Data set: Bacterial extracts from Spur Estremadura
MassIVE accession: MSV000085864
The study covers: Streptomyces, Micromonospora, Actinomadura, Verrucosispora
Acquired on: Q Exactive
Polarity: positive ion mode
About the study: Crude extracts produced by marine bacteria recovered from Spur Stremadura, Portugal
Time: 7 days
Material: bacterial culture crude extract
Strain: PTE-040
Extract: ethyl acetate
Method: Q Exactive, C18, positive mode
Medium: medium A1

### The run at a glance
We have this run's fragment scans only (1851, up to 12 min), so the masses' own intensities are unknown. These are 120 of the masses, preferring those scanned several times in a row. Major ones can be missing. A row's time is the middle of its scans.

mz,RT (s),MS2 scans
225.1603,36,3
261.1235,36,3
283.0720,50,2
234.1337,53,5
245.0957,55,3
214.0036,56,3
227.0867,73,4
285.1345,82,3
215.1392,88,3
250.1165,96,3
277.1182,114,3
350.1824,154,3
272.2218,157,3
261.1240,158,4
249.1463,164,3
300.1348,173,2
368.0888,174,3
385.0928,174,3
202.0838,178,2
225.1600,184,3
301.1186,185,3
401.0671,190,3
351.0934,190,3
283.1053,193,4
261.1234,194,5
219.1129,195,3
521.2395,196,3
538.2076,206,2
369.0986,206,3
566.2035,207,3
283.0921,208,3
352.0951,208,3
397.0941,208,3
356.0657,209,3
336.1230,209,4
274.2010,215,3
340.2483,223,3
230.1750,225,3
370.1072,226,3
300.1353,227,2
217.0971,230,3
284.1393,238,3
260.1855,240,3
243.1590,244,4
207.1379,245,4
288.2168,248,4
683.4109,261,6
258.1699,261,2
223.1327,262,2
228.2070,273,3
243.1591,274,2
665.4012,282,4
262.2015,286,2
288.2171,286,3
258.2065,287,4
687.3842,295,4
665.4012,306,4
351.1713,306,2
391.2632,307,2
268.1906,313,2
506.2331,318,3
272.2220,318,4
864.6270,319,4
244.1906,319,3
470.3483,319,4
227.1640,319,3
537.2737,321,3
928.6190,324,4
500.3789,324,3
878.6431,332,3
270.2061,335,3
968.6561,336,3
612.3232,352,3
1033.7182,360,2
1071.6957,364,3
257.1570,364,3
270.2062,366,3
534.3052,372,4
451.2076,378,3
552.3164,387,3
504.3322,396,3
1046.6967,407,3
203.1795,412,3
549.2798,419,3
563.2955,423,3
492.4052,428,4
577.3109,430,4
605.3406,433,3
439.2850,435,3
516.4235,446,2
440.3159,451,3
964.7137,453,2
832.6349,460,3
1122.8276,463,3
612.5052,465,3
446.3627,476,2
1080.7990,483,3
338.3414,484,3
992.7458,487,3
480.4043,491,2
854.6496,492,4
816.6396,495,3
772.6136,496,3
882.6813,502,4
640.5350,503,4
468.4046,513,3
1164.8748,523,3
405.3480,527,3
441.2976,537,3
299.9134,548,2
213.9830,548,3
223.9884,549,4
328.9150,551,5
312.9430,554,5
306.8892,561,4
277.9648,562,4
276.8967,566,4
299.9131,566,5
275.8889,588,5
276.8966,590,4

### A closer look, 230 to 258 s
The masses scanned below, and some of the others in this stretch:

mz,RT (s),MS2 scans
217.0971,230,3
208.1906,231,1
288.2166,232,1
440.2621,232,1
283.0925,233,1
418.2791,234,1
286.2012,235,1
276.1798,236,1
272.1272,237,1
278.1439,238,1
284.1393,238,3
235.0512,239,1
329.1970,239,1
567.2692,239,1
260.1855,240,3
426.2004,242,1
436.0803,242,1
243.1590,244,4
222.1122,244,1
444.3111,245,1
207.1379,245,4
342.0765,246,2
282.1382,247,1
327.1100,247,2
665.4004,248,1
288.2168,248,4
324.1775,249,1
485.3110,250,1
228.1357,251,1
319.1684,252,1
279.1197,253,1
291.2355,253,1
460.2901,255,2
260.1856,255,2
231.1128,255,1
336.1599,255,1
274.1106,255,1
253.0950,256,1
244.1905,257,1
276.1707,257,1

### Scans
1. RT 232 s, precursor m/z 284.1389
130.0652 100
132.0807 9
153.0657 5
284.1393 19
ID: C16H17N3O2, seen as [M+H]+. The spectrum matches cyclo(L-Trp-L-Pro), O=C1NC(Cc2c[nH]c3ccccc23)C(=O)N2CCCC12 (MSI level 2). Compound class: Organic acids and derivatives / Carboxylic acids and derivatives.
Annotated peaks:
- 130.0652: C9H8N+ indolylmethyl (quinolinium)
- 132.0807: C9H10N+ (piece *Cc1c[nH]c2ccccc12)
- 153.0657: C7H9N2O2+ (piece *C1NC(=O)C2CCCN2C1=O)
- 284.1393: C16H18N3O2+ (precursor)

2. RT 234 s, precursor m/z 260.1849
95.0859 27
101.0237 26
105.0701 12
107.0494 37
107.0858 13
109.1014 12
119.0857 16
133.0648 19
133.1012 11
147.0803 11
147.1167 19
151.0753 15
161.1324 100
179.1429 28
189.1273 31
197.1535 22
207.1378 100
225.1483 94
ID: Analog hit: a known compound | CCCCCCC(O)CC=CC(=O)O | [M+CH3CN+H]+ | delta +18.0106 | +H2O. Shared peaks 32, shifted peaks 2. Ion formula C13H26NO4+. Treat the relationship as a lead only.
Annotated peaks:
- 95.0859: C7H11+
- 105.0701: C8H9+
- 107.0494: C7H7O+
- 107.0858: C8H11+
- 109.1014: C8H13+
- 119.0857: C9H11+
- 133.0648: C9H9O+
- 133.1012: C10H13+
- 147.0803: C10H11O+
- 147.1167: C11H15+
- 161.1324: C12H17+
- 179.1429: C12H19O+
- 189.1273: C13H17O+
- 197.1535: C12H21O2+
- 207.1378: C13H19O2+
- 225.1483: C13H21O3+

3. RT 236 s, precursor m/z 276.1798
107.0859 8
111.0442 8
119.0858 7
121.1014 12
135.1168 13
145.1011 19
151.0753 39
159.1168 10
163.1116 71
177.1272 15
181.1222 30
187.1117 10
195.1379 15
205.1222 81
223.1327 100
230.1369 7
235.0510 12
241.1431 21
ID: Best ion formula, uncertain: C13H26NO5+.
Annotated peaks:
- 107.0859: C8H11+
- 111.0442: C6H7O2+
- 119.0858: C9H11+
- 121.1014: C9H13+
- 135.1168: C10H15+
- 145.1011: C11H13+
- 151.0753: C9H11O2+
- 159.1168: C12H15+
- 163.1116: C11H15O+
- 177.1272: C12H17O+
- 181.1222: C11H17O2+
- 187.1117: C13H15O+
- 195.1379: C12H19O2+
- 205.1222: C13H17O2+
- 223.1327: C13H19O3+
- 241.1431: C13H21O4+

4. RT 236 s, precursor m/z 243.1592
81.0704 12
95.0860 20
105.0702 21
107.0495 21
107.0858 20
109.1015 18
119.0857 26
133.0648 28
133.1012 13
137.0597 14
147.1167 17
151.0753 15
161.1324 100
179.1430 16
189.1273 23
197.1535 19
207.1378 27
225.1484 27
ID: Likely formula C13H22O4 ([M+H]+, ion C13H23O4+).
Annotated peaks:
- 81.0704: C6H9+
- 95.0860: C7H11+
- 105.0702: C8H9+
- 107.0495: C7H7O+
- 107.0858: C8H11+
- 109.1015: C8H13+
- 119.0857: C9H11+
- 133.0648: C9H9O+
- 133.1012: C10H13+
- 147.1167: C11H15+
- 161.1324: C12H17+
- 179.1430: C12H19O+
- 189.1273: C13H17O+
- 197.1535: C12H21O2+
- 207.1378: C13H19O2+
- 225.1484: C13H21O3+

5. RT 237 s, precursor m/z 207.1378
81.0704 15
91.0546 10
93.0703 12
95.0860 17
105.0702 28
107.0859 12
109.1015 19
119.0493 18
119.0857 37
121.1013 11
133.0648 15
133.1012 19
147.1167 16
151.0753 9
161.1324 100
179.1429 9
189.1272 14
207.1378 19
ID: Appears at about the same time as scan 4, and the two masses fit one molecule, C13H22O4, as [M+H]+ there and [M+H-2H2O]+ here. That would make the ion C13H19O2+.
Annotated peaks:
- 81.0704: C6H9+
- 91.0546: C7H7+
- 93.0703: C7H9+
- 95.0860: C7H11+
- 105.0702: C8H9+
- 107.0859: C8H11+
- 109.1015: C8H13+
- 119.0493: C8H7O+
- 119.0857: C9H11+
- 121.1013: C9H13+
- 133.0648: C9H9O+
- 133.1012: C10H13+
- 147.1167: C11H15+
- 151.0753: C9H11O2+
- 161.1324: C12H17+
- 179.1429: C12H19O+
- 189.1272: C13H17O+
- 207.1378: C13H19O2+ (precursor)

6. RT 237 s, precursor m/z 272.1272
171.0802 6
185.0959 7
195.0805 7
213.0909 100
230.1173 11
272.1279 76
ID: Likely formula C16H17NO3 ([M+H]+, ion C16H18NO3+).
Annotated peaks:
- 171.0802: C12H11O+
- 185.0959: C13H13O+
- 195.0805: C14H11O+
- 213.0909: C14H13O2+
- 230.1173: C14H16NO2+
- 272.1279: C16H18NO3+ (precursor)

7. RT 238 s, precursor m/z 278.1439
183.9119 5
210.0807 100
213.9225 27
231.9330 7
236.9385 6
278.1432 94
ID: Precursor loses C5H8 to 210.0807.

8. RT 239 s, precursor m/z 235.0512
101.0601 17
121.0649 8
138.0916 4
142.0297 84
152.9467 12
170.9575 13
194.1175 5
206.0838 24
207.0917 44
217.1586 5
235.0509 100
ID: Low-mass fragments fit 121.0649 C8H9O+.

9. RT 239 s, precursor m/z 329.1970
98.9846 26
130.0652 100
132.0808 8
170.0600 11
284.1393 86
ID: Precursor loses C2H7N to 284.1393. Tentative formulas, best first: C18H25N4O2+, score 0.55. Top candidate: [M+H]+ of C18H24N4O2. Assuming C18H25N4O2+: fragments: 284.1393 C16H18N3O2+, 170.0600 C11H8NO+, 132.0808 C9H10N+, 130.0652 C9H8N+.

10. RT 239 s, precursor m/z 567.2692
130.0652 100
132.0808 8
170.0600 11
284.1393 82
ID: Elutes with scan 1, and together they fit one molecule, C16H17N3O2, as [M+H]+ there and [2M+H]+ here. So this ion is probably C32H35N6O4+.
Annotated peaks:
- 130.0652: C9H8N+
- 132.0808: C9H10N+
- 170.0600: C11H8NO+
- 284.1393: C16H18N3O2+

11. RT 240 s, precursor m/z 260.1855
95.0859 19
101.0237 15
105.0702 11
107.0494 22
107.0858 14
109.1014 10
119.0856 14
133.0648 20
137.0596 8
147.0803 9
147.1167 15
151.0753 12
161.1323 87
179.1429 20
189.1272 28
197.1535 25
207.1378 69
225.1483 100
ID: Comes out with scan 4, and the two masses fit one molecule, C13H22O4, as [M+H]+ there and [M+NH4]+ here. So this ion is probably C13H26NO4+.
Annotated peaks:
- 95.0859: C7H11+
- 105.0702: C8H9+
- 107.0494: C7H7O+
- 107.0858: C8H11+
- 109.1014: C8H13+
- 119.0856: C9H11+
- 133.0648: C9H9O+
- 137.0596: C8H9O2+
- 147.0803: C10H11O+
- 147.1167: C11H15+
- 161.1323: C12H17+
- 179.1429: C12H19O+
- 189.1272: C13H17O+
- 197.1535: C12H21O2+
- 207.1378: C13H19O2+
- 225.1483: C13H21O3+

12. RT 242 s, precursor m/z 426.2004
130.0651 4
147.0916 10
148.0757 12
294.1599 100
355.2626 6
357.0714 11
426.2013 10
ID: Low-mass fragments fit 147.0916 C9H11N2+. Tentative formulas, best first: C21H29N3NaO5+, score 0.12.

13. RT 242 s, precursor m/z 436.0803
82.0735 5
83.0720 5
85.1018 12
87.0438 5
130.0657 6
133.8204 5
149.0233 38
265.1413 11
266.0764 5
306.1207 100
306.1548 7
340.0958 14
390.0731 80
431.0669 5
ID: Low-mass fragments fit 130.0657 C9H8N+, 87.0438 C4H7O2+.

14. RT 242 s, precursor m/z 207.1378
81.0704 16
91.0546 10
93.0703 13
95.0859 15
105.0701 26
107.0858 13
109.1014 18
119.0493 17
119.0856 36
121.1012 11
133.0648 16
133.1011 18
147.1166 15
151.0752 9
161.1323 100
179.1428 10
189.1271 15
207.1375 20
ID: Comes out with scan 4, and the two masses fit one molecule, C13H22O4, as [M+H]+ there and [M+H-2H2O]+ here. The ion is then C13H19O2+.
Annotated peaks:
- 81.0704: C6H9+
- 91.0546: C7H7+
- 93.0703: C7H9+
- 95.0859: C7H11+
- 105.0701: C8H9+
- 107.0858: C8H11+
- 109.1014: C8H13+
- 119.0493: C8H7O+
- 119.0856: C9H11+
- 121.1012: C9H13+
- 133.0648: C9H9O+
- 133.1011: C10H13+
- 147.1166: C11H15+
- 151.0752: C9H11O2+
- 161.1323: C12H17+
- 179.1428: C12H19O+
- 189.1271: C13H17O+
- 207.1375: C13H19O2+ (precursor)

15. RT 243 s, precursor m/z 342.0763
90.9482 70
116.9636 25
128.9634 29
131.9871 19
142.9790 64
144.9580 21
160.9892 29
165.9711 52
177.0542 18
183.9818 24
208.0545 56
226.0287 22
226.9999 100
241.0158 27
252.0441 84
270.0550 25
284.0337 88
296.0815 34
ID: Probably not a sample metabolite as such: iron adduct ion, FeC14H22O6+.

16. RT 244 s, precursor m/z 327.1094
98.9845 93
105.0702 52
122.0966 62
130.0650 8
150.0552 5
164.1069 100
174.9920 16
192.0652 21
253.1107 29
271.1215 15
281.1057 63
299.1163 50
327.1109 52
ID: Low-mass fragments fit 164.1069 C10H14NO+, 130.0650 C9H8N+, 122.0966 C8H12N+, 105.0702 C8H9+. Tentative formulas, best first: C15H20ClN2O4+, score 0.21.

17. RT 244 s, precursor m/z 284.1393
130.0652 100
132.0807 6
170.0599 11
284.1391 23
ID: cyclo(L-Trp-L-Pro), C16H17N3O2, [M+H]+, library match (level 2). SMILES O=C1NC(Cc2c[nH]c3ccccc23)C(=O)N2CCCC12 A positional isomer or stereoisomer could give the same spectrum. (Carboxylic acids and derivatives).
Annotated peaks:
- 130.0652: C9H8N+ indolylmethyl (quinolinium)
- 132.0807: C9H10N+ (piece *Cc1c[nH]c2ccccc12)
- 170.0599: C11H8NO+
- 284.1391: C16H18N3O2+ (precursor)

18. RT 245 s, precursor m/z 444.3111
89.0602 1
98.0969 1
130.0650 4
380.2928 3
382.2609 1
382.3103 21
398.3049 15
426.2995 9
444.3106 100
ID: Composition C27H42NO4+; not identified further. Class: Steroids and steroid derivatives.
Annotated peaks:
- 98.0969: C6H12N+
- 130.0650: C9H8N+
- 380.2928: C23H40O4+•
- 382.3103: C26H40NO+
- 398.3049: C26H40NO2+
- 426.2995: C27H40NO3+
- 444.3106: C27H42NO4+ (precursor)

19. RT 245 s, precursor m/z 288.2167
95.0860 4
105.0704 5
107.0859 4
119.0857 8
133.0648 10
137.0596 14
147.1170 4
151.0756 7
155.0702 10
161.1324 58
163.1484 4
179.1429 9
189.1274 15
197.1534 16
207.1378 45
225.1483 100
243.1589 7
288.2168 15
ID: Composition C15H30NO4+; not identified further.
Annotated peaks:
- 95.0860: C7H11+
- 105.0704: C8H9+
- 107.0859: C8H11+
- 119.0857: C9H11+
- 133.0648: C9H9O+
- 137.0596: C8H9O2+
- 147.1170: C11H15+
- 151.0756: C9H11O2+
- 155.0702: C8H11O3+
- 161.1324: C12H17+
- 163.1484: C12H19+
- 179.1429: C12H19O+
- 189.1274: C13H17O+
- 197.1534: C12H21O2+
- 207.1378: C13H19O2+
- 225.1483: C13H21O3+
- 243.1589: C13H23O4+
- 288.2168: C15H30NO4+ (precursor)

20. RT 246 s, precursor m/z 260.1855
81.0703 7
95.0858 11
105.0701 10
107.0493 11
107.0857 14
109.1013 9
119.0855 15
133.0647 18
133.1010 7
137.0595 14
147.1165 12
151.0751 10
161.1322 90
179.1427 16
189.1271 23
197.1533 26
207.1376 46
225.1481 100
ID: Appears at about the same time as scan 4, and the two masses fit one molecule, C13H22O4, as [M+H]+ there and [M+NH4]+ here. So this ion is probably C13H26NO4+.
Annotated peaks:
- 81.0703: C6H9+
- 95.0858: C7H11+
- 105.0701: C8H9+
- 107.0493: C7H7O+
- 107.0857: C8H11+
- 109.1013: C8H13+
- 119.0855: C9H11+
- 133.0647: C9H9O+
- 133.1010: C10H13+
- 137.0595: C8H9O2+
- 147.1165: C11H15+
- 161.1322: C12H17+
- 179.1427: C12H19O+
- 189.1271: C13H17O+
- 197.1533: C12H21O2+
- 207.1376: C13H19O2+
- 225.1481: C13H21O3+

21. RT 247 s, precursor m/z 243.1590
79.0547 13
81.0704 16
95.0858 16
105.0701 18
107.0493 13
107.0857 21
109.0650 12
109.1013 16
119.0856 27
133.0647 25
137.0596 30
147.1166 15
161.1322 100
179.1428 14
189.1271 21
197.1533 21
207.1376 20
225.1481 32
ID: Likely formula C13H22O4 ([M+H]+, ion C13H23O4+).
Annotated peaks:
- 79.0547: C6H7+
- 81.0704: C6H9+
- 95.0858: C7H11+
- 105.0701: C8H9+
- 107.0493: C7H7O+
- 107.0857: C8H11+
- 109.0650: C7H9O+
- 109.1013: C8H13+
- 119.0856: C9H11+
- 133.0647: C9H9O+
- 147.1166: C11H15+
- 161.1322: C12H17+
- 179.1428: C12H19O+
- 189.1271: C13H17O+
- 197.1533: C12H21O2+
- 207.1376: C13H19O2+
- 225.1481: C13H21O3+

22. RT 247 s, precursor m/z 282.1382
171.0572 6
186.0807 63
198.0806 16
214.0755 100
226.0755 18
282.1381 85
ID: Precursor loses C4H8 to 226.0755, C5H8 to 214.0755.

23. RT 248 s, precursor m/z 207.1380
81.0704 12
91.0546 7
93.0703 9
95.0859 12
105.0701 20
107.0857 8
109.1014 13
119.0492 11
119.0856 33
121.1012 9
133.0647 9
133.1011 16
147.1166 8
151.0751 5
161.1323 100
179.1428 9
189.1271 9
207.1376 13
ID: Appears at about the same time as scan 4, and together they fit one molecule, C13H22O4, as [M+H]+ there and [M+H-2H2O]+ here. So this ion is probably C13H19O2+.
Annotated peaks:
- 81.0704: C6H9+
- 91.0546: C7H7+
- 93.0703: C7H9+
- 95.0859: C7H11+
- 105.0701: C8H9+
- 107.0857: C8H11+
- 109.1014: C8H13+
- 119.0492: C8H7O+
- 119.0856: C9H11+
- 121.1012: C9H13+
- 133.0647: C9H9O+
- 133.1011: C10H13+
- 147.1166: C11H15+
- 151.0751: C9H11O2+
- 161.1323: C12H17+
- 179.1428: C12H19O+
- 189.1271: C13H17O+
- 207.1376: C13H19O2+ (precursor)

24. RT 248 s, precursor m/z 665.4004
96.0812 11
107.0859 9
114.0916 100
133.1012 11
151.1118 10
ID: Low-mass fragments fit 151.1118 C10H15O+, 133.1012 C10H13+, 114.0916 C6H12NO+, 107.0859 C8H11+, 96.0812 C6H10N+. Tentative formulas, best first: C35H57N2O10+, score 0.33.

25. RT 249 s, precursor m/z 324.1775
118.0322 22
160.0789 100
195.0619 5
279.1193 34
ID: Best ion formula, uncertain: C15H27NNaO5+. This ion alone may not settle the call. Much of the strong signal is not assigned to this ion.

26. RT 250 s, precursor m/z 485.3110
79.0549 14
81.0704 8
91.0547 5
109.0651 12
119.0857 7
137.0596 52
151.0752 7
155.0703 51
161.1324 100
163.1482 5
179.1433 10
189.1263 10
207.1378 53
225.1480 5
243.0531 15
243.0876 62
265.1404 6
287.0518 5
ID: Best ion formula, uncertain: C26H45O8+.
Annotated peaks:
- 79.0549: C6H7+
- 81.0704: C6H9+
- 91.0547: C7H7+
- 109.0651: C7H9O+
- 119.0857: C9H11+
- 137.0596: C8H9O2+
- 151.0752: C9H11O2+
- 155.0703: C8H11O3+
- 161.1324: C12H17+
- 163.1482: C12H19+
- 179.1433: C12H19O+
- 207.1378: C13H19O2+
- 225.1480: C13H21O3+

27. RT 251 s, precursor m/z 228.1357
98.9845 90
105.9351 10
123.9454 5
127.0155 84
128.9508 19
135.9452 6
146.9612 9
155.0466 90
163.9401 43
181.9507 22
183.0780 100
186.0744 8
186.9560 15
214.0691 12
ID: Best ion formula, uncertain: C8H23NO4P+. The call may need more than this one scan.
Candidates for C8H19O4P [M+NH4]+, with the chance of each:
- butyl diethyl phosphate, CCCCOP(=O)(OCC)OCC, p=0.29
- other, p=0.71
Annotated peaks:
- 98.9845: H4O4P+
- 127.0155: C2H8O4P+
- 155.0466: C4H12O4P+
- 183.0780: C6H16O4P+

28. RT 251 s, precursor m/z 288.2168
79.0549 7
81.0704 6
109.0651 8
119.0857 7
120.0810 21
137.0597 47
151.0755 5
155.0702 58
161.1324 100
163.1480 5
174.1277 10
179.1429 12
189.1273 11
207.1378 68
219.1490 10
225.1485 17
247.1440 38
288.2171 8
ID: Composition C15H30NO4+; not identified further.
Annotated peaks:
- 79.0549: C6H7+
- 81.0704: C6H9+
- 109.0651: C7H9O+
- 119.0857: C9H11+
- 137.0597: C8H9O2+
- 151.0755: C9H11O2+
- 155.0702: C8H11O3+
- 161.1324: C12H17+
- 163.1480: C12H19+
- 174.1277: C12H16N+
- 179.1429: C12H19O+
- 189.1273: C13H17O+
- 207.1378: C13H19O2+
- 225.1485: C13H21O3+
- 288.2171: C15H30NO4+ (precursor)

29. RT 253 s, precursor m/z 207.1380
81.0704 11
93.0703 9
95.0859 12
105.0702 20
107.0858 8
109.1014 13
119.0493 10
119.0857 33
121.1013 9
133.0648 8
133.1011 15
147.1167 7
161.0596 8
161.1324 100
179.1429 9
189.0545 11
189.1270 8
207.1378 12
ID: This mass peaks at the same time as that of scan 4, and the two masses fit one molecule, C13H22O4, as [M+H]+ there and [M+H-2H2O]+ here. That would make the ion C13H19O2+.
Annotated peaks:
- 81.0704: C6H9+
- 93.0703: C7H9+
- 95.0859: C7H11+
- 105.0702: C8H9+
- 107.0858: C8H11+
- 109.1014: C8H13+
- 119.0493: C8H7O+
- 119.0857: C9H11+
- 121.1013: C9H13+
- 133.0648: C9H9O+
- 133.1011: C10H13+
- 147.1167: C11H15+
- 161.1324: C12H17+
- 179.1429: C12H19O+
- 189.1270: C13H17O+
- 207.1378: C13H19O2+ (precursor)

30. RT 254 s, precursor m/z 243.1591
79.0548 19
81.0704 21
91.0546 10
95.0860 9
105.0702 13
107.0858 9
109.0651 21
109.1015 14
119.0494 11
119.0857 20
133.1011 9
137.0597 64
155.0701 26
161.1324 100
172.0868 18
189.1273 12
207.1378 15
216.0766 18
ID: Likely formula C13H22O4 ([M+H]+, ion C13H23O4+).
Annotated peaks:
- 79.0548: C6H7+
- 81.0704: C6H9+
- 91.0546: C7H7+
- 95.0860: C7H11+
- 105.0702: C8H9+
- 107.0858: C8H11+
- 109.0651: C7H9O+
- 109.1015: C8H13+
- 119.0494: C8H7O+
- 119.0857: C9H11+
- 133.1011: C10H13+
- 155.0701: C8H11O3+
- 161.1324: C12H17+
- 189.1273: C13H17O+
- 207.1378: C13H19O2+

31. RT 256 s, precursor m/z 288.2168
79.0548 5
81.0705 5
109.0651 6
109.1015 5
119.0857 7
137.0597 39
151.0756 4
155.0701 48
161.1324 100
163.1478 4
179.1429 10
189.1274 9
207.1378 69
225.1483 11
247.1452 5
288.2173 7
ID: Likely formula C15H26O4 ([M+NH4]+, ion C15H30NO4+).
Annotated peaks:
- 79.0548: C6H7+
- 81.0705: C6H9+
- 109.0651: C7H9O+
- 109.1015: C8H13+
- 119.0857: C9H11+
- 137.0597: C8H9O2+
- 151.0756: C9H11O2+
- 155.0701: C8H11O3+
- 161.1324: C12H17+
- 163.1478: C12H19+
- 179.1429: C12H19O+
- 189.1274: C13H17O+
- 207.1378: C13H19O2+
- 225.1483: C13H21O3+
- 288.2173: C15H30NO4+ (precursor)

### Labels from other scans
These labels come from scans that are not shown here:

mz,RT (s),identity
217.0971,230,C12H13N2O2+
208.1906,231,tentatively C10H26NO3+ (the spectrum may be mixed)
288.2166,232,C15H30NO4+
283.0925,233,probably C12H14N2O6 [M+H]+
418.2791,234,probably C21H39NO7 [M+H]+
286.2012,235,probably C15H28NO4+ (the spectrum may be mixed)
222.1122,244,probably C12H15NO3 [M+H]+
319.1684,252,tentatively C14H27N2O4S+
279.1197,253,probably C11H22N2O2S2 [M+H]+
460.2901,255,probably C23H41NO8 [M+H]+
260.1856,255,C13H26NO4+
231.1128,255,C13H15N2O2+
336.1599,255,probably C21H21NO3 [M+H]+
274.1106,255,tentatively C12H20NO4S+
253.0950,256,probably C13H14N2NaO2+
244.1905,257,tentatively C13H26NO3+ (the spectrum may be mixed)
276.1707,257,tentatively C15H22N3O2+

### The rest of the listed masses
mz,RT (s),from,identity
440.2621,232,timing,probably [M+Na]+ of the molecule that gives 418.2791 (C21H39NO7)
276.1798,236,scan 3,tentatively C13H26NO5+
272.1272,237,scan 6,probably C16H17NO3 [M+H]+
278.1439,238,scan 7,no label
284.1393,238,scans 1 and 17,"putatively cyclo(L-Trp-L-Pro), C16H17N3O2 [M+H]+"
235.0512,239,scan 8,no label
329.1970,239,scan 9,no label
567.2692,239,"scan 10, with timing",probably [2M+H]+ of the molecule that gives 284.1393 (putatively cyclo(L-Trp-L-Pro))
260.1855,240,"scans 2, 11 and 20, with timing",probably [M+NH4]+ of the molecule that gives 243.1590 (C13H22O4)
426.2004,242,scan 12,no label
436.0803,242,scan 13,no label
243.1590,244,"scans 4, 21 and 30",probably C13H22O4 [M+H]+
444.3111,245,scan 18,C27H42NO4+
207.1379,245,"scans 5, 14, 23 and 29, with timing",probably [M+H-2H2O]+ of the molecule that gives 243.1590 (C13H22O4)
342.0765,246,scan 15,probably an iron adduct ion
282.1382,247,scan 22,no label
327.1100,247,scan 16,no label
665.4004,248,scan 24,no label
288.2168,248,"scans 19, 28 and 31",probably C15H26O4 [M+NH4]+
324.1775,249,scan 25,tentatively C15H27NNaO5+ (the spectrum may be mixed)
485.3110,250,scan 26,tentatively C26H45O8+
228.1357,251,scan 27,tentatively C8H23NO4P+
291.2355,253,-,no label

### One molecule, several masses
- At 234 s, 2 masses probably come from one molecule, C21H39NO7: 418.2791 [M+H]+ and 440.2621 [M+Na]+.
- At 238 s, 2 masses probably come from one molecule, putatively cyclo(L-Trp-L-Pro) (C16H17N3O2): 284.1393 [M+H]+ and 567.2692 [2M+H]+.
- At 244 s, 3 masses probably come from one molecule, C13H22O4: 243.1590 [M+H]+, 260.1855 [M+NH4]+ and 207.1379 [M+H-2H2O]+.